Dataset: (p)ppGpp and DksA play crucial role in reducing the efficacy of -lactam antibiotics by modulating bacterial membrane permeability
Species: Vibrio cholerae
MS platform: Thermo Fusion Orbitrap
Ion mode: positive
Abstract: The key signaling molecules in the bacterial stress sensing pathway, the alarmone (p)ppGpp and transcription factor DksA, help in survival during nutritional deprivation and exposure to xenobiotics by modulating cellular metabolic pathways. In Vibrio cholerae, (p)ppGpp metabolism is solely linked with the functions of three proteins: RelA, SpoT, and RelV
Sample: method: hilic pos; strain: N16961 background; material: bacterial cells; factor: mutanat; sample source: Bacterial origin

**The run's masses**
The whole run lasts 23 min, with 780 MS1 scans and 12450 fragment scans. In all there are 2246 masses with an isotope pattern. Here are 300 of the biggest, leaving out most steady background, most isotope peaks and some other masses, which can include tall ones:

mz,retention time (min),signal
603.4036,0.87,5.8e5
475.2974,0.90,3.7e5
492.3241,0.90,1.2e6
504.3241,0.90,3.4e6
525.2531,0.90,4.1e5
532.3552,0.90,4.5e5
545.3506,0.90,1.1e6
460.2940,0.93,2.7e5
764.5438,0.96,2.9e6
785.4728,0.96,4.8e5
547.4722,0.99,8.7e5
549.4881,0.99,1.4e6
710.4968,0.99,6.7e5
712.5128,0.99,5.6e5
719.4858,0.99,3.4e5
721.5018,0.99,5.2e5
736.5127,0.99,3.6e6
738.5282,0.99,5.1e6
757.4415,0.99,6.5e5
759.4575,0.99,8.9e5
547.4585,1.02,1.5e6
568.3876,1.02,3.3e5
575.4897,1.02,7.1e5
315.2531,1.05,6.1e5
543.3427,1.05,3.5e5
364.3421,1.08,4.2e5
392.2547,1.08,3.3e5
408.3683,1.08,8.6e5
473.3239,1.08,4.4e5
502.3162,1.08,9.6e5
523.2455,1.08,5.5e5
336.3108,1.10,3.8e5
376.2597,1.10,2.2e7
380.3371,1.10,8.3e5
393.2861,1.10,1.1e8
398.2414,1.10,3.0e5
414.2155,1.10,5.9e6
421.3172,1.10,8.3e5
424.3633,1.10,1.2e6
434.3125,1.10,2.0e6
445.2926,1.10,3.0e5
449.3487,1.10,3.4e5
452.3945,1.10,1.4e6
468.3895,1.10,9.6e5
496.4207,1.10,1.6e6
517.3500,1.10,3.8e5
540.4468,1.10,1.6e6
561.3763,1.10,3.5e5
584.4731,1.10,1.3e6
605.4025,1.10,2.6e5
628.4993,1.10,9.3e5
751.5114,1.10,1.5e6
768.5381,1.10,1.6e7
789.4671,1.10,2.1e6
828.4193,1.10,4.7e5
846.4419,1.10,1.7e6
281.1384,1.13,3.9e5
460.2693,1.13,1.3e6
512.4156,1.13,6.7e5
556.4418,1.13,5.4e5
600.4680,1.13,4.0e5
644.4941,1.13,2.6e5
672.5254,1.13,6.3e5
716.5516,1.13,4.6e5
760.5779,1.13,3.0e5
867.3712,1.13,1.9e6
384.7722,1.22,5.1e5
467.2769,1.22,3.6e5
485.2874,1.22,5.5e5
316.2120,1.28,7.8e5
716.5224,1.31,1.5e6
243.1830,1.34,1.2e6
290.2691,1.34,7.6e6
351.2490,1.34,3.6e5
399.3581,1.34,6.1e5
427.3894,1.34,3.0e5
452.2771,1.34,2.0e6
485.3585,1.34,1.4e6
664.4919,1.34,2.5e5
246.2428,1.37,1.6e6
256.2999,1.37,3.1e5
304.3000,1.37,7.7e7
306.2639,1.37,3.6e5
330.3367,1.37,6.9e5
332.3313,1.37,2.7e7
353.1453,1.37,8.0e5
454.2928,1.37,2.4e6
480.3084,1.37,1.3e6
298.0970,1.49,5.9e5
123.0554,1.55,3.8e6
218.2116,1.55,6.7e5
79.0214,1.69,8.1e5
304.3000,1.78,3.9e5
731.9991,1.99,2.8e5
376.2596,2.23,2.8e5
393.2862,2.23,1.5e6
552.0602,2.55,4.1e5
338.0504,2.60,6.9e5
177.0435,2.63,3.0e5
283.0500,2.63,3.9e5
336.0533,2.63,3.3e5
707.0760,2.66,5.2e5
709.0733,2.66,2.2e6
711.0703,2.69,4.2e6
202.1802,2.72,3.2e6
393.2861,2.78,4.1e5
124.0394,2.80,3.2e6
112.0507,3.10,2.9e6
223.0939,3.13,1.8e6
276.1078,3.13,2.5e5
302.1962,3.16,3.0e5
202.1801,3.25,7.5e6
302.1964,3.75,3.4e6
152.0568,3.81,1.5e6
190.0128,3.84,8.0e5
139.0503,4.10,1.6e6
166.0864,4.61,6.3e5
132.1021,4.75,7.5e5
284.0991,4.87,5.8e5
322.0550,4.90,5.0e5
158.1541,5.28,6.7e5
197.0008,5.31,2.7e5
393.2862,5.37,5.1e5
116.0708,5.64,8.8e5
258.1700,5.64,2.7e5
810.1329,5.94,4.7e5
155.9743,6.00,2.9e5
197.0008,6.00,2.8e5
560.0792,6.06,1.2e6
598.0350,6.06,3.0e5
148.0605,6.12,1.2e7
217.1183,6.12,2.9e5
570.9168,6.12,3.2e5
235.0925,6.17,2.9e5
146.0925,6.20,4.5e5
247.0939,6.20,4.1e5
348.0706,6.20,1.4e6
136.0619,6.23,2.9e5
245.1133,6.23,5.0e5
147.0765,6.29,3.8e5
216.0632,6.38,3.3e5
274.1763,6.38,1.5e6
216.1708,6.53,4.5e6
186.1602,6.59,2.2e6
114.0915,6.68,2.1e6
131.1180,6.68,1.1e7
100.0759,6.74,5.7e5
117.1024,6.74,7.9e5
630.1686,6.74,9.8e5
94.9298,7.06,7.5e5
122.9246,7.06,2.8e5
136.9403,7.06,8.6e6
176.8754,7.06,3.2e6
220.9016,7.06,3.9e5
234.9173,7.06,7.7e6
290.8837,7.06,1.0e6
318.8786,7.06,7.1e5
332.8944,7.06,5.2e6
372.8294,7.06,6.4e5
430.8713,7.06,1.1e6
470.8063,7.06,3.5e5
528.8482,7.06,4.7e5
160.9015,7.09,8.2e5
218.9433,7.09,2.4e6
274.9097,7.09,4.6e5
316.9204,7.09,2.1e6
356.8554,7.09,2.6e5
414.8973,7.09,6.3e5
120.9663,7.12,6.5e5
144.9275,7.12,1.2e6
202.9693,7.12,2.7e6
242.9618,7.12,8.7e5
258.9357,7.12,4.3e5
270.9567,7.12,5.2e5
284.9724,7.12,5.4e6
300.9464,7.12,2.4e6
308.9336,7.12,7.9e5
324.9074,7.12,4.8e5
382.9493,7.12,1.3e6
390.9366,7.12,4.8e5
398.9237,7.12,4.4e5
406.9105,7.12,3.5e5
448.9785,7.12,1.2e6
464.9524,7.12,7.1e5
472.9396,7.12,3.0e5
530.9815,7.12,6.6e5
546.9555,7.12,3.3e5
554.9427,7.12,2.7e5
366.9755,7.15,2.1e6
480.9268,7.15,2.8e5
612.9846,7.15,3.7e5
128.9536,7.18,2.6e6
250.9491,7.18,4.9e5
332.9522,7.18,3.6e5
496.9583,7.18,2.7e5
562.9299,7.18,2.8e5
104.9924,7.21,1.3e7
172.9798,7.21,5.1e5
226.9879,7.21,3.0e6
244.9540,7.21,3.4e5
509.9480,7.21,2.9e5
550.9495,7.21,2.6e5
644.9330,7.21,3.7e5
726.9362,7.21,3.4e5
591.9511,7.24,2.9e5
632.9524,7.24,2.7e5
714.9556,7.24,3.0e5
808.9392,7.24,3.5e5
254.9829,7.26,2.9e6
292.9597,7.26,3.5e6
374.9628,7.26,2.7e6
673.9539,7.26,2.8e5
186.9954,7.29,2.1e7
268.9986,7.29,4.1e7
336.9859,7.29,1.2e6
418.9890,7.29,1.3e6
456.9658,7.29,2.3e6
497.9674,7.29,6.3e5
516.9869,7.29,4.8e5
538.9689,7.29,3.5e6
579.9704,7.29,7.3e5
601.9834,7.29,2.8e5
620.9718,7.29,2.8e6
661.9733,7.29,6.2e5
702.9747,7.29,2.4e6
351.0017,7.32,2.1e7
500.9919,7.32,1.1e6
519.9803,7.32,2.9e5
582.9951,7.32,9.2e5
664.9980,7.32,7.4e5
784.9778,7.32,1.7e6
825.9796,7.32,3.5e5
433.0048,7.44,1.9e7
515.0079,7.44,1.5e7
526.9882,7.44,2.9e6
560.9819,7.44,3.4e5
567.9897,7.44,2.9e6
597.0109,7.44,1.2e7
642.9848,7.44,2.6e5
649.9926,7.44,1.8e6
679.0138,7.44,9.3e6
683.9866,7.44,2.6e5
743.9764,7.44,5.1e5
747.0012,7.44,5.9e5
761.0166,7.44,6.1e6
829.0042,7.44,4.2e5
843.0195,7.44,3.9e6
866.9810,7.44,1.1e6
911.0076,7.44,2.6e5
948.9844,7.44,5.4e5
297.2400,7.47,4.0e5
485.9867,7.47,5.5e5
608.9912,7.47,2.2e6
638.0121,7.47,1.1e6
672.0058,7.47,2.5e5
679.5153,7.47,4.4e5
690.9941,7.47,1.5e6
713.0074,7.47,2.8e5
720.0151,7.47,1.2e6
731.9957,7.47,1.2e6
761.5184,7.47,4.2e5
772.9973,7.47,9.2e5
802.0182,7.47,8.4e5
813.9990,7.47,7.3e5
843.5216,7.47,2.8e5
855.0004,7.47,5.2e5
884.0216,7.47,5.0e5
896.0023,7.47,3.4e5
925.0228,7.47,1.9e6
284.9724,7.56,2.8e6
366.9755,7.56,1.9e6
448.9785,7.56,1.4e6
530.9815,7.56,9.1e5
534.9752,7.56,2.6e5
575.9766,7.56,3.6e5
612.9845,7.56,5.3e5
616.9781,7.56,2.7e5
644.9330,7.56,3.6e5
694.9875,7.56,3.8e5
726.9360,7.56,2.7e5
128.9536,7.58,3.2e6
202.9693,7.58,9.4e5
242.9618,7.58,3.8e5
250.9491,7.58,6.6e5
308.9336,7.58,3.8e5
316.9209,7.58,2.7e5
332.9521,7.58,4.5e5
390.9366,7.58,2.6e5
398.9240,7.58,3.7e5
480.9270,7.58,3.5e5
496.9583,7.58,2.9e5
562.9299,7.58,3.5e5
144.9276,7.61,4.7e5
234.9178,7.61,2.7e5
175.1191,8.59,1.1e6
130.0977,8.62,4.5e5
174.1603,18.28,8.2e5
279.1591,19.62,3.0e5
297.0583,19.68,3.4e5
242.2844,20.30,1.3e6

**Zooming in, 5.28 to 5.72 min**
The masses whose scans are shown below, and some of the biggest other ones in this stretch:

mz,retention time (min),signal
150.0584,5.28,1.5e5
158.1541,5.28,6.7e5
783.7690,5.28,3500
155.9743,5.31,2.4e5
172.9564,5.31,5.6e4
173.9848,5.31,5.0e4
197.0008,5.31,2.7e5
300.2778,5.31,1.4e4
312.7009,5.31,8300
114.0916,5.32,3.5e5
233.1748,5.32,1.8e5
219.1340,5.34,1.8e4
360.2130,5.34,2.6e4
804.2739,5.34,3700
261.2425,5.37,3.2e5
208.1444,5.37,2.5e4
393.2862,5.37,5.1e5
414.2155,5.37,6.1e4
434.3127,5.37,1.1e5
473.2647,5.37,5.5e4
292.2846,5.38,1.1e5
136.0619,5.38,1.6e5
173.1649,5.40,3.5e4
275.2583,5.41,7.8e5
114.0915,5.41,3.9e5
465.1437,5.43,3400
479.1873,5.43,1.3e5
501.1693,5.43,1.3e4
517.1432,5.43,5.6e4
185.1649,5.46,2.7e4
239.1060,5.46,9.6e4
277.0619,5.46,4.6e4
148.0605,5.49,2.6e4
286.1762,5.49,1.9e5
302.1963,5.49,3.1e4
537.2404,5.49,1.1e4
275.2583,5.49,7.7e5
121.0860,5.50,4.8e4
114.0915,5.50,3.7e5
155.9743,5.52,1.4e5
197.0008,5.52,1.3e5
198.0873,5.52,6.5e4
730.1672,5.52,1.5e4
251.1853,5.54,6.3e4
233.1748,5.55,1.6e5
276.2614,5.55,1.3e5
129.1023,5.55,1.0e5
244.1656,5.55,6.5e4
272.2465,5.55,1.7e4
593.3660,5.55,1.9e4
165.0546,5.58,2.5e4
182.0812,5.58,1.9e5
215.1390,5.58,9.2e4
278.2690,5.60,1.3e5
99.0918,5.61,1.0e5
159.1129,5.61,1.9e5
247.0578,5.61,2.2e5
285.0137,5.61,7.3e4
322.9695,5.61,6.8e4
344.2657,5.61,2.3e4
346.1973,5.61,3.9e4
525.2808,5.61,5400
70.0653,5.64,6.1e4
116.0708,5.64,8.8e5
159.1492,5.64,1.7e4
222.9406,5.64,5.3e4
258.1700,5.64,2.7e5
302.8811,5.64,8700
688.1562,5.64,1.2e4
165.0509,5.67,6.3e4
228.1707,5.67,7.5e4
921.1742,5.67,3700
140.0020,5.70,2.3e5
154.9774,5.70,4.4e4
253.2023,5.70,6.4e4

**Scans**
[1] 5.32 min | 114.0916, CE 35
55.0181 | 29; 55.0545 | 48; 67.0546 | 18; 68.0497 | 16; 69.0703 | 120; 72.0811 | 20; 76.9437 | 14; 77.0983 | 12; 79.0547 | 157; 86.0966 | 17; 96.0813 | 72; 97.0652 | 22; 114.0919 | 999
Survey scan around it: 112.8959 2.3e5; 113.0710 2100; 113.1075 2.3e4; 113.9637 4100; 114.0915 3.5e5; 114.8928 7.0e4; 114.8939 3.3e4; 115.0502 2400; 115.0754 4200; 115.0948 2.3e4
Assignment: Ion formula C6H12NO+; adduct and structure open. Confidence 1.00.
Peak formulas, by exact mass:
m/z 55.0181 C3H3O+ (loss of C3H9N)
m/z 55.0545 C4H7+ (loss of C2H5NO)
m/z 67.0546 C5H7+ (loss of CH5NO)
m/z 68.0497 C4H6N+ (loss of C2H6O)
m/z 69.0703 C5H9+ (loss of CH3NO)
m/z 72.0811 C4H10N+ (loss of C2H2O)
m/z 79.0547 C6H7+ (loss of H2O + NH3)
m/z 86.0966 C5H12N+ (loss of CO)
m/z 96.0813 C6H10N+ (loss of H2O)
m/z 97.0652 C6H9O+ (loss of NH3)
m/z 114.0919 C6H12NO+ precursor

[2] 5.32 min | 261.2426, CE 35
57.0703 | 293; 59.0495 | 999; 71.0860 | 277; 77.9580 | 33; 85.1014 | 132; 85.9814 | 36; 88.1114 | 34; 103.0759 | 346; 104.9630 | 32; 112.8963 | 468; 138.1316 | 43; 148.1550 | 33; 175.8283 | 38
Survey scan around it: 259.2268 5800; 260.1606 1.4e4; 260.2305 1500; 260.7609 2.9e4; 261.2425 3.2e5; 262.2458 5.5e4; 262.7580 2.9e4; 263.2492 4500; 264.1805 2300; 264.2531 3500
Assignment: C15H33O3+; most likely C15H32O3 as [M+H]+. No structure assigned. Confidence 0.97. Class: Organooxygen compounds.
Candidates for C15H32O3 [M+H]+, with the chance of each:
1-[2-(2-methoxyethoxy)ethoxy]decane, CCCCCCCCCCOCCOCCOC, p=0.45
not listed, p=0.55
Peak formulas, by exact mass:
m/z 57.0703 C4H9+
m/z 59.0495 C3H7O+
m/z 71.0860 C5H11+ (loss of C10H22O3)
m/z 85.1014 C6H13+ (loss of C9H20O3)
m/z 103.0759 C5H11O2+ (loss of C10H22O)

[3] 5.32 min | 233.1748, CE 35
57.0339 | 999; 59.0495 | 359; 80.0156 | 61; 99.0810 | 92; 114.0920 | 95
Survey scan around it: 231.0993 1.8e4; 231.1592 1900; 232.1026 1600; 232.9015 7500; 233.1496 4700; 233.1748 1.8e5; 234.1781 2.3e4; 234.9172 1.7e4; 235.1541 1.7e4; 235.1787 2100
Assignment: Ion formula C12H25O4+; adduct and structure open. Confidence 0.99.
Candidates, with the chance of each:
C=CCOCC(C)OCC(C)OCC(C)O as [M+H]+, p=0.15
Tetrapropylene glycol, CC(O)COC(C)COC(C)COC(C)CO as [M+H-H2O]+, p=0.05
not listed, p=0.80
Peak formulas, by exact mass:
m/z 57.0339 C3H5O+ (loss of C9H20O3)
m/z 59.0495 C3H7O+ (loss of C9H18O3)
m/z 99.0810 C6H11O+ (loss of C6H14O3)

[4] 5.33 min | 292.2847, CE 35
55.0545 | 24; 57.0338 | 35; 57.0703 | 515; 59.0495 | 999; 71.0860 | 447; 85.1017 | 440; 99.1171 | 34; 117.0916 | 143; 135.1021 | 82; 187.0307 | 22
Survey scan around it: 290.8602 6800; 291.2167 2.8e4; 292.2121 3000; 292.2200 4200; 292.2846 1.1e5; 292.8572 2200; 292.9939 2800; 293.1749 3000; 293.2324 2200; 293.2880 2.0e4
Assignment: C16H38NO3+; most likely C16H34O3 as [M+NH4]+. No structure assigned. Confidence 0.95.
Peak formulas, by exact mass:
m/z 57.0703 C4H9+
m/z 59.0495 C3H7O+
m/z 71.0860 C5H11+
m/z 85.1017 C6H13+
m/z 117.0916 C6H13O2+
m/z 135.1021 C6H15O3+ (loss of C10H23N)

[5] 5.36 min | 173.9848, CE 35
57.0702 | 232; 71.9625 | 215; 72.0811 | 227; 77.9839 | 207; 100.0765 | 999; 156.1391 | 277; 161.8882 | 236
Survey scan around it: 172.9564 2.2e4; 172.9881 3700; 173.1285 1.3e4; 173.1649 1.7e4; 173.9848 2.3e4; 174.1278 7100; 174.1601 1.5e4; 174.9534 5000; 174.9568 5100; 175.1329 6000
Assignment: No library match. Formula: undetermined. The spectrum may be mixed.

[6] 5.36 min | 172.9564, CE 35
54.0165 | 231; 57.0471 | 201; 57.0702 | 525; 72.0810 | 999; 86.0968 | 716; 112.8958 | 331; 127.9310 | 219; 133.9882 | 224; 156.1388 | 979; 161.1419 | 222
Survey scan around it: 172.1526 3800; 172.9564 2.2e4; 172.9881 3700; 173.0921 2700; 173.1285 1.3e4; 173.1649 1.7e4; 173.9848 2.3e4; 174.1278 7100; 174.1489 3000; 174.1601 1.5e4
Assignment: Likely inorganic or metal-containing ion. This scan alone may not settle the call. Confidence 0.78. The spectrum may be mixed.

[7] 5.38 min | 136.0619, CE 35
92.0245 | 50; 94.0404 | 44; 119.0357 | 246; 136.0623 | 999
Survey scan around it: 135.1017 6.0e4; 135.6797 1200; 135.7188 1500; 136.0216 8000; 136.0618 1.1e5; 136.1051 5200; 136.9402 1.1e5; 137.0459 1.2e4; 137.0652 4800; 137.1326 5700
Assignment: Ion formula C5H6N5+; adduct and structure open. Confidence 1.00.
Peak formulas, by exact mass:
m/z 92.0245 C4H2N3+ (loss of CH4N2)
m/z 94.0404 C4H4N3+ (loss of CH2N2)
m/z 119.0357 C5H3N4+ (loss of NH3)
m/z 136.0623 C5H6N5+ precursor

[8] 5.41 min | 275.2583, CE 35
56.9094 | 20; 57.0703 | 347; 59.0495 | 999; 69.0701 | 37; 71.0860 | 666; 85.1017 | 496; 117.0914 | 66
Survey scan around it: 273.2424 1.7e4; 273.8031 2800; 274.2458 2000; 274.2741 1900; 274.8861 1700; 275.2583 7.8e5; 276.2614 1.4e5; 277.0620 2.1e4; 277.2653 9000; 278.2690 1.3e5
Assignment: C16H35O3+; most likely C16H34O3 as [M+H]+. No structure assigned. Confidence 0.99.
Candidates for C16H34O3 [M+H]+, with the chance of each:
1-(1-decoxypropan-2-yloxy)propan-2-ol, CCCCCCCCCCOCC(C)OCC(C)O, p=0.11
CC(C)CCCC(C)CCOCC(C)OCC(C)O (in silico), p=0.08
not listed, p=0.81
Peak formulas, by exact mass:
m/z 57.0703 C4H9+
m/z 59.0495 C3H7O+
m/z 71.0860 C5H11+
m/z 85.1017 C6H13+ (loss of C10H22O3)
m/z 117.0914 C6H13O2+ (loss of C10H22O)

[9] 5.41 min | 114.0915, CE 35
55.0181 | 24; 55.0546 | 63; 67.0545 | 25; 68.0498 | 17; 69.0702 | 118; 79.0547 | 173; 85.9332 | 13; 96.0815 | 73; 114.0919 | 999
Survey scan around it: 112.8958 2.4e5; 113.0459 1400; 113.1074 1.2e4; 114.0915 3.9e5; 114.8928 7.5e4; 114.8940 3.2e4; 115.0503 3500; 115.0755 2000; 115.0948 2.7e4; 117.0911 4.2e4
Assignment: Ion formula C6H12NO+; adduct and structure open. Confidence 1.00.
Peak formulas, by exact mass:
m/z 55.0181 C3H3O+ (loss of C3H9N)
m/z 55.0546 C4H7+ (loss of C2H5NO)
m/z 67.0545 C5H7+ (loss of CH5NO)
m/z 68.0498 C4H6N+ (loss of C2H6O)
m/z 69.0702 C5H9+ (loss of CH3NO)
m/z 79.0547 C6H7+ (loss of H2O + NH3)
m/z 96.0815 C6H10N+ (loss of H2O)
m/z 114.0919 C6H12NO+ precursor

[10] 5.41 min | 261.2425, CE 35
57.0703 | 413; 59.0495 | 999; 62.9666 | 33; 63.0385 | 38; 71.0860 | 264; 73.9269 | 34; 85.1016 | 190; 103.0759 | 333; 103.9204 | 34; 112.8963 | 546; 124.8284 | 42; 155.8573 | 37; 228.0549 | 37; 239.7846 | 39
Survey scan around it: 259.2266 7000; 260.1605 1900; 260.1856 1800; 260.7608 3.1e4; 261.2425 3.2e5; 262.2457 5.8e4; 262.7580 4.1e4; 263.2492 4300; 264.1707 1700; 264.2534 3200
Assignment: C15H33O3+; most likely C15H32O3 as [M+H]+. No structure assigned. Confidence 0.97. Class: Organooxygen compounds.
Candidates for C15H32O3 [M+H]+, with the chance of each:
1-[2-(2-methoxyethoxy)ethoxy]decane, CCCCCCCCCCOCCOCCOC, p=0.45
not listed, p=0.55
Peak formulas, by exact mass:
m/z 57.0703 C4H9+
m/z 59.0495 C3H7O+
m/z 71.0860 C5H11+ (loss of C10H22O3)
m/z 85.1016 C6H13+ (loss of C9H20O3)
m/z 103.0759 C5H11O2+ (loss of C10H22O)

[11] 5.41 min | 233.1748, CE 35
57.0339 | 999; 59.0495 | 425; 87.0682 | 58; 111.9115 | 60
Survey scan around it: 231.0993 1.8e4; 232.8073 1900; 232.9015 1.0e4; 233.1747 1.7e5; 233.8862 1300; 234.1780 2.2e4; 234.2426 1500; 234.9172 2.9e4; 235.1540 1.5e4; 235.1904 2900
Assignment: Ion formula C12H25O4+; adduct and structure open. Confidence 0.98.
Candidates, with the chance of each:
3-[3-(3-prop-2-enoxypropoxy)propoxy]propan-1-ol, C=CCOCCCOCCCOCCCO as [M+H]+, p=0.06
Tetrapropylene glycol, CC(O)COC(C)COC(C)COC(C)CO as [M+H-H2O]+, p=0.05
CC=COC(C)COCC(C)OCC(C)O as [M+H]+ (in silico), p=0.03
not listed, p=0.86
Peak formulas, by exact mass:
m/z 57.0339 C3H5O+ (loss of C9H20O3)
m/z 59.0495 C3H7O+ (loss of C9H18O3)

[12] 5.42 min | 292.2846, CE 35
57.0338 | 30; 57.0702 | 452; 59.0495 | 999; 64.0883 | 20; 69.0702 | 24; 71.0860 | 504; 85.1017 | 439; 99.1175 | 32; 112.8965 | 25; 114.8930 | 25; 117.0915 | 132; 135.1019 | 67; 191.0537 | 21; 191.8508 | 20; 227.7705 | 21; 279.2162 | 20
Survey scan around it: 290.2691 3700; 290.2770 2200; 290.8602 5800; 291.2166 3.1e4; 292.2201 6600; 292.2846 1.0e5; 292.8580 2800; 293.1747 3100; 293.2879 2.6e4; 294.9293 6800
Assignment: C16H38NO3+; most likely C16H34O3 as [M+NH4]+. No structure assigned. Confidence 0.95.
Peak formulas, by exact mass:
m/z 57.0702 C4H9+
m/z 59.0495 C3H7O+
m/z 71.0860 C5H11+
m/z 85.1017 C6H13+
m/z 117.0915 C6H13O2+
m/z 135.1019 C6H15O3+ (loss of C10H23N)

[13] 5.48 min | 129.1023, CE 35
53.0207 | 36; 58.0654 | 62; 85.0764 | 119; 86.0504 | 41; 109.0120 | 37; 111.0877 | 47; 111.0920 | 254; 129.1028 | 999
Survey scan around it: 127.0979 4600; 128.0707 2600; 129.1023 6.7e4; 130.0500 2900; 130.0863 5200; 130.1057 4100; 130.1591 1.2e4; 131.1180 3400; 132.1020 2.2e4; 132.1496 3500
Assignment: Ion formula C6H13N2O+; adduct and structure open. Confidence 0.96.
Peak formulas, by exact mass:
m/z 58.0654 C3H8N+ (loss of C3H5NO)
m/z 85.0764 C4H9N2+ (loss of C2H4O)
m/z 111.0920 C6H11N2+ (loss of H2O)
m/z 129.1028 C6H13N2O+ precursor

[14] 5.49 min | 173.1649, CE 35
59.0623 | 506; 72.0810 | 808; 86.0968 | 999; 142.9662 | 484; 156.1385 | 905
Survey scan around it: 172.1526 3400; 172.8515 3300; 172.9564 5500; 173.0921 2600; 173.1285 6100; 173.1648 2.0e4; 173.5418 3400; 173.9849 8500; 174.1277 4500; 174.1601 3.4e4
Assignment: C9H21N2O+; most likely C9H20N2O as [M+H]+. No structure assigned. Confidence 0.79. The spectrum may be mixed.
Peak formulas, by exact mass:
m/z 72.0810 C4H10N+ (loss of C5H11NO)
m/z 86.0968 C5H12N+ (loss of C4H9NO)
m/z 156.1385 C9H18NO+ (loss of NH3)

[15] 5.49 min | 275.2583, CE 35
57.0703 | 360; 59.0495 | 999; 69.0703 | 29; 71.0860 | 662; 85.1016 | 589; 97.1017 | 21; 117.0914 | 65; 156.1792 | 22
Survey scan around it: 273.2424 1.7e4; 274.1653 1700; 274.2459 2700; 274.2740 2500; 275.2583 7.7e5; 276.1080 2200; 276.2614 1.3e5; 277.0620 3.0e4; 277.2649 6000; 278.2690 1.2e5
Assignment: C16H35O3+; most likely C16H34O3 as [M+H]+. No structure assigned. Confidence 0.99.
Candidates for C16H34O3 [M+H]+, with the chance of each:
1-(1-decoxypropan-2-yloxy)propan-2-ol, CCCCCCCCCCOCC(C)OCC(C)O, p=0.11
CC(C)CCCC(C)CCOCC(C)OCC(C)O (in silico), p=0.08
not listed, p=0.81
Peak formulas, by exact mass:
m/z 57.0703 C4H9+
m/z 59.0495 C3H7O+
m/z 71.0860 C5H11+
m/z 85.1016 C6H13+ (loss of C10H22O3)
m/z 117.0914 C6H13O2+ (loss of C10H22O)

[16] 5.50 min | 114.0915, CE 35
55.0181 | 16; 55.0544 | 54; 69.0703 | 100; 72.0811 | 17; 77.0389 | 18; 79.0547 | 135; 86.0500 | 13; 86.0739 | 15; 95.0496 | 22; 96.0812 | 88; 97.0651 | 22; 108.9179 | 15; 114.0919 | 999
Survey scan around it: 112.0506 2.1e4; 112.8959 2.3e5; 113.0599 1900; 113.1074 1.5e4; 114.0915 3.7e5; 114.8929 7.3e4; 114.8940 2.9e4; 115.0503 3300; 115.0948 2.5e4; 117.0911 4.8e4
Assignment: Ion formula C6H12NO+; adduct and structure open. Confidence 1.00.
Peak formulas, by exact mass:
m/z 55.0181 C3H3O+ (loss of C3H9N)
m/z 55.0544 C4H7+ (loss of C2H5NO)
m/z 69.0703 C5H9+ (loss of CH3NO)
m/z 72.0811 C4H10N+ (loss of C2H2O)
m/z 79.0547 C6H7+ (loss of H2O + NH3)
m/z 96.0812 C6H10N+ (loss of H2O)
m/z 97.0651 C6H9O+ (loss of NH3)
m/z 114.0919 C6H12NO+ precursor

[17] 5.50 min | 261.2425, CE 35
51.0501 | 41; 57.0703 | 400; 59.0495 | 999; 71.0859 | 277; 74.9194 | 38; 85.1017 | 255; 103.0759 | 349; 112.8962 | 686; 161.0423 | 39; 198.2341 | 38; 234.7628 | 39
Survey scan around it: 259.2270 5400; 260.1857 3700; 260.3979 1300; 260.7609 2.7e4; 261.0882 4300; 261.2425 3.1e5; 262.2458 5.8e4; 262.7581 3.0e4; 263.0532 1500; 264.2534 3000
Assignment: C15H33O3+; most likely C15H32O3 as [M+H]+. No structure assigned. Confidence 0.97. Class: Organooxygen compounds.
Candidates for C15H32O3 [M+H]+, with the chance of each:
1-[2-(2-methoxyethoxy)ethoxy]decane, CCCCCCCCCCOCCOCCOC, p=0.45
not listed, p=0.55
Peak formulas, by exact mass:
m/z 57.0703 C4H9+
m/z 59.0495 C3H7O+
m/z 71.0859 C5H11+ (loss of C10H22O3)
m/z 85.1017 C6H13+ (loss of C9H20O3)
m/z 103.0759 C5H11O2+ (loss of C10H22O)

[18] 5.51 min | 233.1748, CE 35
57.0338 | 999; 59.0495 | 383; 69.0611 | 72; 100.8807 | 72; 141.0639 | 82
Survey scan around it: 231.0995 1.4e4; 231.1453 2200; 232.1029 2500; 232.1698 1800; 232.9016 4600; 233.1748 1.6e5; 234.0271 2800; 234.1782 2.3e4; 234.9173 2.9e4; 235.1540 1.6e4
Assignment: Ion formula C12H25O4+; adduct and structure open. Confidence 0.97.
Candidates, with the chance of each:
CC=COC(C)COCC(C)OCC(C)O as [M+H]+ (in silico), p=0.07
3-[3-(3-prop-2-enoxypropoxy)propoxy]propan-1-ol, C=CCOCCCOCCCOCCCO as [M+H]+, p=0.06
Tetrapropylene glycol, CC(O)COC(C)COC(C)COC(C)CO as [M+H-H2O]+, p=0.06
not listed, p=0.81
Peak formulas, by exact mass:
m/z 57.0338 C3H5O+ (loss of C9H20O3)
m/z 59.0495 C3H7O+ (loss of C9H18O3)

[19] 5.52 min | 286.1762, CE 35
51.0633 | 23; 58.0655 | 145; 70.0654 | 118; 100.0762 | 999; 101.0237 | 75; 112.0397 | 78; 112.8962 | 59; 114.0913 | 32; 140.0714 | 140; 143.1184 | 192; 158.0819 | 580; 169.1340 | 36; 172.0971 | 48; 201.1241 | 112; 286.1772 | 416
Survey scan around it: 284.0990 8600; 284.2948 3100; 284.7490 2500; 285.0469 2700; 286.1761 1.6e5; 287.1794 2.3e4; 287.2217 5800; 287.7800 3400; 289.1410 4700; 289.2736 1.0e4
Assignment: Ion formula probably C13H24N3O4+. This ion alone may not settle the call. Confidence 0.59.
Peak formulas, by exact mass:
m/z 58.0655 C3H8N+
m/z 70.0654 C4H8N+
m/z 100.0762 C5H10NO+ (loss of C8H14N2O3)
m/z 101.0237 C4H5O3+ (loss of C9H19N3O)
m/z 112.0397 C5H6NO2+ (loss of C8H18N2O2)
m/z 140.0714 C7H10NO2+ (loss of C6H14N2O2)
m/z 143.1184 C7H15N2O+ (loss of C6H9NO3)
m/z 158.0819 C7H12NO3+ (loss of C6H12N2O)
m/z 172.0971 C8H14NO3+ (loss of C5H10N2O)
m/z 201.1241 C9H17N2O3+ (loss of C4H7NO)
m/z 286.1772 C13H24N3O4+ precursor

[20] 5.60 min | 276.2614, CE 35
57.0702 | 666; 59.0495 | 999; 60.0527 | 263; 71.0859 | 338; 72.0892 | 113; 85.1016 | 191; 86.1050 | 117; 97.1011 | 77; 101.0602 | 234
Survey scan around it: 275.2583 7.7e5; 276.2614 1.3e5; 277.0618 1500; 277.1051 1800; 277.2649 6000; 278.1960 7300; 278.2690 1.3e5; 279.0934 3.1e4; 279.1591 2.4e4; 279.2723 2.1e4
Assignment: C16H35O3+; most likely C16H34O3 as [M+H]+. No structure assigned. The selected precursor is its M+1 isotope peak. Confidence 0.91.

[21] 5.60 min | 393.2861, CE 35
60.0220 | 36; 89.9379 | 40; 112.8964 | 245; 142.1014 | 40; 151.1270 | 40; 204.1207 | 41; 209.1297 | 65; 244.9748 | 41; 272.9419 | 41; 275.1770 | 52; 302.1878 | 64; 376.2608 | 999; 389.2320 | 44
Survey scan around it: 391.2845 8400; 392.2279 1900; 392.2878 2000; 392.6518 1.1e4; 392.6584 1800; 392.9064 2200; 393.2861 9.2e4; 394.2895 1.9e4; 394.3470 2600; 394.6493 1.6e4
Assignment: Tentatively CC(C)(C)C(=O)Nc1cc(NC(=O)C(C)(C)C)cc(NC(=O)C(C)(C)C)c1 (C21H33N3O3, [M+NH4]+). Confidence 0.61. Class: Benzene and substituted derivatives. This scan alone may not settle the call.
Candidates for C21H33N3O3 [M+NH4]+, with the chance of each:
CC(C)(C)C(=O)Nc1cc(NC(=O)C(C)(C)C)cc(NC(=O)C(C)(C)C)c1, p=0.61
N-[3,5-bis(2-methylbutanoylamino)phenyl]-2-methylbutanamide, CCC(C)C(=O)Nc1cc(NC(=O)C(C)CC)cc(NC(=O)C(C)CC)c1, p=0.04
not listed, p=0.35
Peak formulas, by exact mass:
m/z 209.1297 C11H17N2O2+ (loss of C10H20N2O)
m/z 275.1770 C16H23N2O2+ (loss of C5H14N2O)
m/z 376.2608 C21H34N3O3+ (loss of NH3)

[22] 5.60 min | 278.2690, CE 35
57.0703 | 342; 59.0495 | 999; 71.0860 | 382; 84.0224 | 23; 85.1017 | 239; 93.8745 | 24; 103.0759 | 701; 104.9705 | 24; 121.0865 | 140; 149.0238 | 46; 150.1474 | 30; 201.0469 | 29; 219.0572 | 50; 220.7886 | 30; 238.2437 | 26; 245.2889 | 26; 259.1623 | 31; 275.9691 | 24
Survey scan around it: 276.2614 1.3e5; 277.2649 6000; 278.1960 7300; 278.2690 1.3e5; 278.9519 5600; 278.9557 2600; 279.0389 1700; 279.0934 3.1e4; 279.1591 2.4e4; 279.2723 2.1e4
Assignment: Tentatively 1-[2-(2-methoxyethoxy)ethoxy]decane, CCCCCCCCCCOCCOCCOC or a related isomer (C15H32O3, [M+NH4]+). Confidence 0.52. Class: Organooxygen compounds.
Peak formulas, by exact mass:
m/z 57.0703 C4H9+
m/z 59.0495 C3H7O+
m/z 71.0860 C5H11+
m/z 85.1017 C6H13+
m/z 103.0759 C5H11O2+
m/z 121.0865 C5H13O3+ (loss of C10H23N)

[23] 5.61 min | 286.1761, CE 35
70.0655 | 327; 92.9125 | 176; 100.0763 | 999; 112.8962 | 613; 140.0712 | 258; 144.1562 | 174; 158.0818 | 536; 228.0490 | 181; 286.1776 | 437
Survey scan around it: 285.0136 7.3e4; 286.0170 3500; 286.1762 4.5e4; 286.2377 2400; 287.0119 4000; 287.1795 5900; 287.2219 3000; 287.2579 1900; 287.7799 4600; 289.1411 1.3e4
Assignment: Ion formula probably C13H24N3O4+. This ion alone may not settle the call. Confidence 0.64.
Peak formulas, by exact mass:
m/z 70.0655 C4H8N+
m/z 100.0763 C5H10NO+ (loss of C8H14N2O3)
m/z 140.0712 C7H10NO2+ (loss of C6H14N2O2)
m/z 158.0818 C7H12NO3+ (loss of C6H12N2O)
m/z 286.1776 C13H24N3O4+ precursor

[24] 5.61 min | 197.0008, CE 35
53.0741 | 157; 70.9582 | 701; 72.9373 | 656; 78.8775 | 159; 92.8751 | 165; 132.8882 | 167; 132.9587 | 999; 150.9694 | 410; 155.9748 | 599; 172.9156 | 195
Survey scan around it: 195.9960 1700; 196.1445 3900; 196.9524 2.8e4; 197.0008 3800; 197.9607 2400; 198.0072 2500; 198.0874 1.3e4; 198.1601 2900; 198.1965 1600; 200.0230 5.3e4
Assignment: Likely inorganic or metal-containing ion. Confidence 0.65. The spectrum may be mixed.

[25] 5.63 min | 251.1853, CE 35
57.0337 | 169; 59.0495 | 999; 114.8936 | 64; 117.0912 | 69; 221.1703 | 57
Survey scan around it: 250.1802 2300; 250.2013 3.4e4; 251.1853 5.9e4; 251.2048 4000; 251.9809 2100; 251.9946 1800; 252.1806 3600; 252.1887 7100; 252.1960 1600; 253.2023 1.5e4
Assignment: Tentatively Tetrapropylene glycol, CC(O)COC(C)COC(C)COC(C)CO (C12H26O5, [M+H]+). Confidence 0.52. Class: Organooxygen compounds.
Candidates for C12H26O5 [M+H]+, with the chance of each:
Tetrapropylene glycol, CC(O)COC(C)COC(C)COC(C)CO, p=0.52
CC(O)COC(C)COCC(C)OCC(C)O, p=0.06
1-[2-[2-(2-hydroxypropoxy)propoxy]propoxy]propan-2-ol, CC(O)COCC(C)OCC(C)OCC(C)O, p=0.05
CC(O)COCC(C)OC(C)COCC(C)O, p=0.05
3-[3-[3-(3-hydroxypropoxy)propoxy]propoxy]propan-1-ol, OCCCOCCCOCCCOCCCO, p=0.05
not listed, p=0.27
Peak formulas, by exact mass:
m/z 57.0337 C3H5O+
m/z 59.0495 C3H7O+ (loss of C9H20O4)
m/z 117.0912 C6H13O2+ (loss of C6H14O3)

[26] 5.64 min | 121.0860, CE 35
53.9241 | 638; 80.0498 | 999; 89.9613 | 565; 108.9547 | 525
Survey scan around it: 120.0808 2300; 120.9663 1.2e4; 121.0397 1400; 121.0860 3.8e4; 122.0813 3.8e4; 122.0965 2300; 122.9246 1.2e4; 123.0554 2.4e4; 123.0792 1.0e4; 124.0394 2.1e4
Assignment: Ion formula probably C5H13O3+. Much of the strong signal is not assigned to this ion.

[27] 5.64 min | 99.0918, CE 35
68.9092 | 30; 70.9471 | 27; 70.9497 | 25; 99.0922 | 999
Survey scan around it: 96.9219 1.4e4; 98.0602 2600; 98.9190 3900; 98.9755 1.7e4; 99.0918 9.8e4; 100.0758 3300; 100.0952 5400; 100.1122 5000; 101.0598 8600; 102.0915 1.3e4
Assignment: Ion formula probably C5H11N2+.

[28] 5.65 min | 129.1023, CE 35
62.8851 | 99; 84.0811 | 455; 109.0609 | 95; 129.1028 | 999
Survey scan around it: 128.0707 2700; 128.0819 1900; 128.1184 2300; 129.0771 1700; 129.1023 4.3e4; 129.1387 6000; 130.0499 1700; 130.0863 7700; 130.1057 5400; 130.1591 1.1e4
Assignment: C6H13N2O+; most likely C6H12N2O as [M+H]+. No structure assigned. Confidence 0.83.
Candidates for C6H12N2O [M+H]+, with the chance of each:
NC1CCCCNC1=O, p=0.35
not listed, p=0.65
Peak formulas, by exact mass:
m/z 84.0811 C5H10N+ (loss of CH3NO)
m/z 129.1028 C6H13N2O+ precursor

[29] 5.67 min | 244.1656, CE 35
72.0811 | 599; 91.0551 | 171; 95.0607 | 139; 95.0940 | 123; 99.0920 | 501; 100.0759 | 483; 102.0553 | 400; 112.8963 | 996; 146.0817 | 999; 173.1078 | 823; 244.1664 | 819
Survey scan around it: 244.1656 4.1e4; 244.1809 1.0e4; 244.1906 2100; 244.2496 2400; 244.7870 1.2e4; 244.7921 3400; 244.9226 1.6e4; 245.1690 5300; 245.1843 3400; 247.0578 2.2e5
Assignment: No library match. Formula: undetermined.

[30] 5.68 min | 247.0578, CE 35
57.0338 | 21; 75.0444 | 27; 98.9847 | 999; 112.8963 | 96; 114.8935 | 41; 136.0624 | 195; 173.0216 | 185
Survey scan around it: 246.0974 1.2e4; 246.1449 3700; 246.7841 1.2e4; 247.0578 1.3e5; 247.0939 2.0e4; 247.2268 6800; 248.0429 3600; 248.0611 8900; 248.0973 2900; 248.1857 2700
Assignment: [M+H]+ of C6H15O8P, probably glycero-3-phospho-(1'-glycerol), O=P(O)(OCC(O)CO)OCC(O)CO. Confidence 0.70.
Candidates for C6H15O8P [M+H]+, with the chance of each:
glycero-3-phospho-(1'-glycerol), O=P(O)(OCC(O)CO)OCC(O)CO, p=0.70
O=P(O)(OCC(O)CO)OC(CO)CO, p=0.04
not listed, p=0.26
Peak formulas, by exact mass:
m/z 98.9847 H4O4P+ (loss of C6H12O4)
m/z 173.0216 C3H10O6P+ (loss of C3H6O2)

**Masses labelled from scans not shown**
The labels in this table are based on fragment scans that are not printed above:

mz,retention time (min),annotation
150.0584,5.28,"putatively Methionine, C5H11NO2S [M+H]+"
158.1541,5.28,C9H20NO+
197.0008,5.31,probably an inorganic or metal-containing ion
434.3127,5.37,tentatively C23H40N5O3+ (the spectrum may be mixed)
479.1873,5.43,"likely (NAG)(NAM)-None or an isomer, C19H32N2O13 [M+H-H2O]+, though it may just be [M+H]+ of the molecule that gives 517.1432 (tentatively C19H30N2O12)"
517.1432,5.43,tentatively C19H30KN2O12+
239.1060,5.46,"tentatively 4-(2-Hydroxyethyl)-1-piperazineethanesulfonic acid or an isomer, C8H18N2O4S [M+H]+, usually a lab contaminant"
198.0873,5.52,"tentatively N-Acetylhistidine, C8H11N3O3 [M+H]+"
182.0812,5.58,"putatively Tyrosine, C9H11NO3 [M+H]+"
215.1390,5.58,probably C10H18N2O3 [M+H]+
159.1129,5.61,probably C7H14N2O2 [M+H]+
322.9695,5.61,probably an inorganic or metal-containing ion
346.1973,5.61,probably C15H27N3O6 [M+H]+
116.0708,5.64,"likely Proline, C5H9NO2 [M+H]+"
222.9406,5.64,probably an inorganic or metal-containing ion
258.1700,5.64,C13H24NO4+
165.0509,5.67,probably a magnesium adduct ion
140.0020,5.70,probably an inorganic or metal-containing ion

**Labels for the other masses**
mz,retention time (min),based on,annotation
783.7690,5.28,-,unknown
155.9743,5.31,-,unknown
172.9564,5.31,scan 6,probably an inorganic or metal-containing ion
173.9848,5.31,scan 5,unknown
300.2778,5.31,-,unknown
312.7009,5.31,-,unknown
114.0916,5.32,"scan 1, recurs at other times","C6H12NO+ (perhaps background, or a peak's tail)"
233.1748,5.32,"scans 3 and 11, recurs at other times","C12H25O4+ (perhaps background, or a peak's tail)"
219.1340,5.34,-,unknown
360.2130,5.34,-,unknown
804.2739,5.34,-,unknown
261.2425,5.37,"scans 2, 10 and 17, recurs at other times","probably C15H32O3 [M+H]+ (perhaps background, or a peak's tail)"
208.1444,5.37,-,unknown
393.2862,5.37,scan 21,"tentatively CC(C)(C)C(=O)Nc1cc(NC(=O)C(C)(C)C)cc(NC(=O)C(C)(C)C)c1, C21H33N3O3 [M+NH4]+, usually a lab contaminant"
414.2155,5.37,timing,"probably [M+K]+ of the molecule that gives 393.2862 (C21H33N3O3), usually a lab contaminant"
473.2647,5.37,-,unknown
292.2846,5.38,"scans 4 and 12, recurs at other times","probably C16H34O3 [M+NH4]+ (perhaps background, or a peak's tail)"
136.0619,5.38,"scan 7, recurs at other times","C5H6N5+ (perhaps background, or a peak's tail)"
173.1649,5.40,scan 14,probably C9H20N2O [M+H]+ (the spectrum may be mixed)
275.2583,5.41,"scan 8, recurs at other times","probably C16H34O3 [M+H]+ (perhaps background, or a peak's tail)"
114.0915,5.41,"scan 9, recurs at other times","C6H12NO+ (perhaps background, or a peak's tail)"
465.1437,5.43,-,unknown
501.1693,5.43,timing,probably [M+Na]+ of the molecule that gives 517.1432 (tentatively C19H30N2O12)
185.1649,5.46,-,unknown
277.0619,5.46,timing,"probably [M+K]+ of the molecule that gives 239.1060 (C8H18N2O4S), usually a lab contaminant"
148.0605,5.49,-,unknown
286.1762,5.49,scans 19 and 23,tentatively C13H24N3O4+
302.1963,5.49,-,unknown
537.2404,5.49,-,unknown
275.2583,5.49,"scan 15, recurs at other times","probably C16H34O3 [M+H]+ (perhaps background, or a peak's tail)"
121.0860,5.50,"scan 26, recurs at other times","tentatively C5H13O3+ (the spectrum may be mixed) (perhaps background, or a peak's tail)"
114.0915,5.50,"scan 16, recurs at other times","C6H12NO+ (perhaps background, or a peak's tail)"
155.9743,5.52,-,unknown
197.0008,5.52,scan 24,probably an inorganic or metal-containing ion
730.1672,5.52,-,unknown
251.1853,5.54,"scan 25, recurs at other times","tentatively Tetrapropylene glycol, C12H26O5 [M+H]+, usually a lab contaminant (perhaps background, or a peak's tail)"
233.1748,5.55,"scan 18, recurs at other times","C12H25O4+ (perhaps background, or a peak's tail)"
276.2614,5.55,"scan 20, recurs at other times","perhaps an isotope peak of C16H35O3+ (perhaps background, or a peak's tail)"
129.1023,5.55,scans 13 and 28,probably C6H12N2O [M+H]+
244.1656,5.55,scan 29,unknown
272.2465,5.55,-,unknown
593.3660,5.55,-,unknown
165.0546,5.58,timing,probably [M+H-NH3]+ of the molecule that gives 182.0812 (putatively Tyrosine)
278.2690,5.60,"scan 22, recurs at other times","tentatively 1-[2-(2-methoxyethoxy)ethoxy]decane or an isomer, C15H32O3 [M+NH4]+, usually a lab contaminant (perhaps background, or a peak's tail)"
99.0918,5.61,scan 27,tentatively C5H11N2+
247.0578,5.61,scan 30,"likely glycero-3-phospho-(1'-glycerol), C6H15O8P [M+H]+"
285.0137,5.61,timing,probably [M+K]+ of the molecule that gives 247.0578 (likely glycero-3-phospho-(1'-glycerol))
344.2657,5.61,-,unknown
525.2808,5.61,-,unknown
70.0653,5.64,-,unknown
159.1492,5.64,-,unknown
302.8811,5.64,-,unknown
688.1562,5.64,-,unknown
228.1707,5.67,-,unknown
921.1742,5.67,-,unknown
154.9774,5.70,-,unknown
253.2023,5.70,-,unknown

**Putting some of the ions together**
- At 5.37 min, 2 masses probably come from one molecule, tentatively CC(C)(C)C(=O)Nc1cc(NC(=O)C(C)(C)C)cc(NC(=O)C(C)(C)C)c1 (C21H33N3O3), usually a lab contaminant: 393.2862 [M+NH4]+ and 414.2155 [M+K]+.
- At 5.43 min, 2 masses probably come from one molecule, C19H30N2O12: 517.1432 [M+K]+ and 501.1693 [M+Na]+.
- At 5.46 min, 2 masses probably come from one molecule, tentatively 4-(2-Hydroxyethyl)-1-piperazineethanesulfonic acid or an isomer (C8H18N2O4S), usually a lab contaminant: 239.1060 [M+H]+ and 277.0619 [M+K]+.
- At 5.58 min, 2 masses probably come from one molecule, putatively Tyrosine (C9H11NO3): 182.0812 [M+H]+ and 165.0546 [M+H-NH3]+.
- At 5.61 min, 2 masses probably come from one molecule, likely glycero-3-phospho-(1'-glycerol) (C6H15O8P): 247.0578 [M+H]+ and 285.0137 [M+K]+.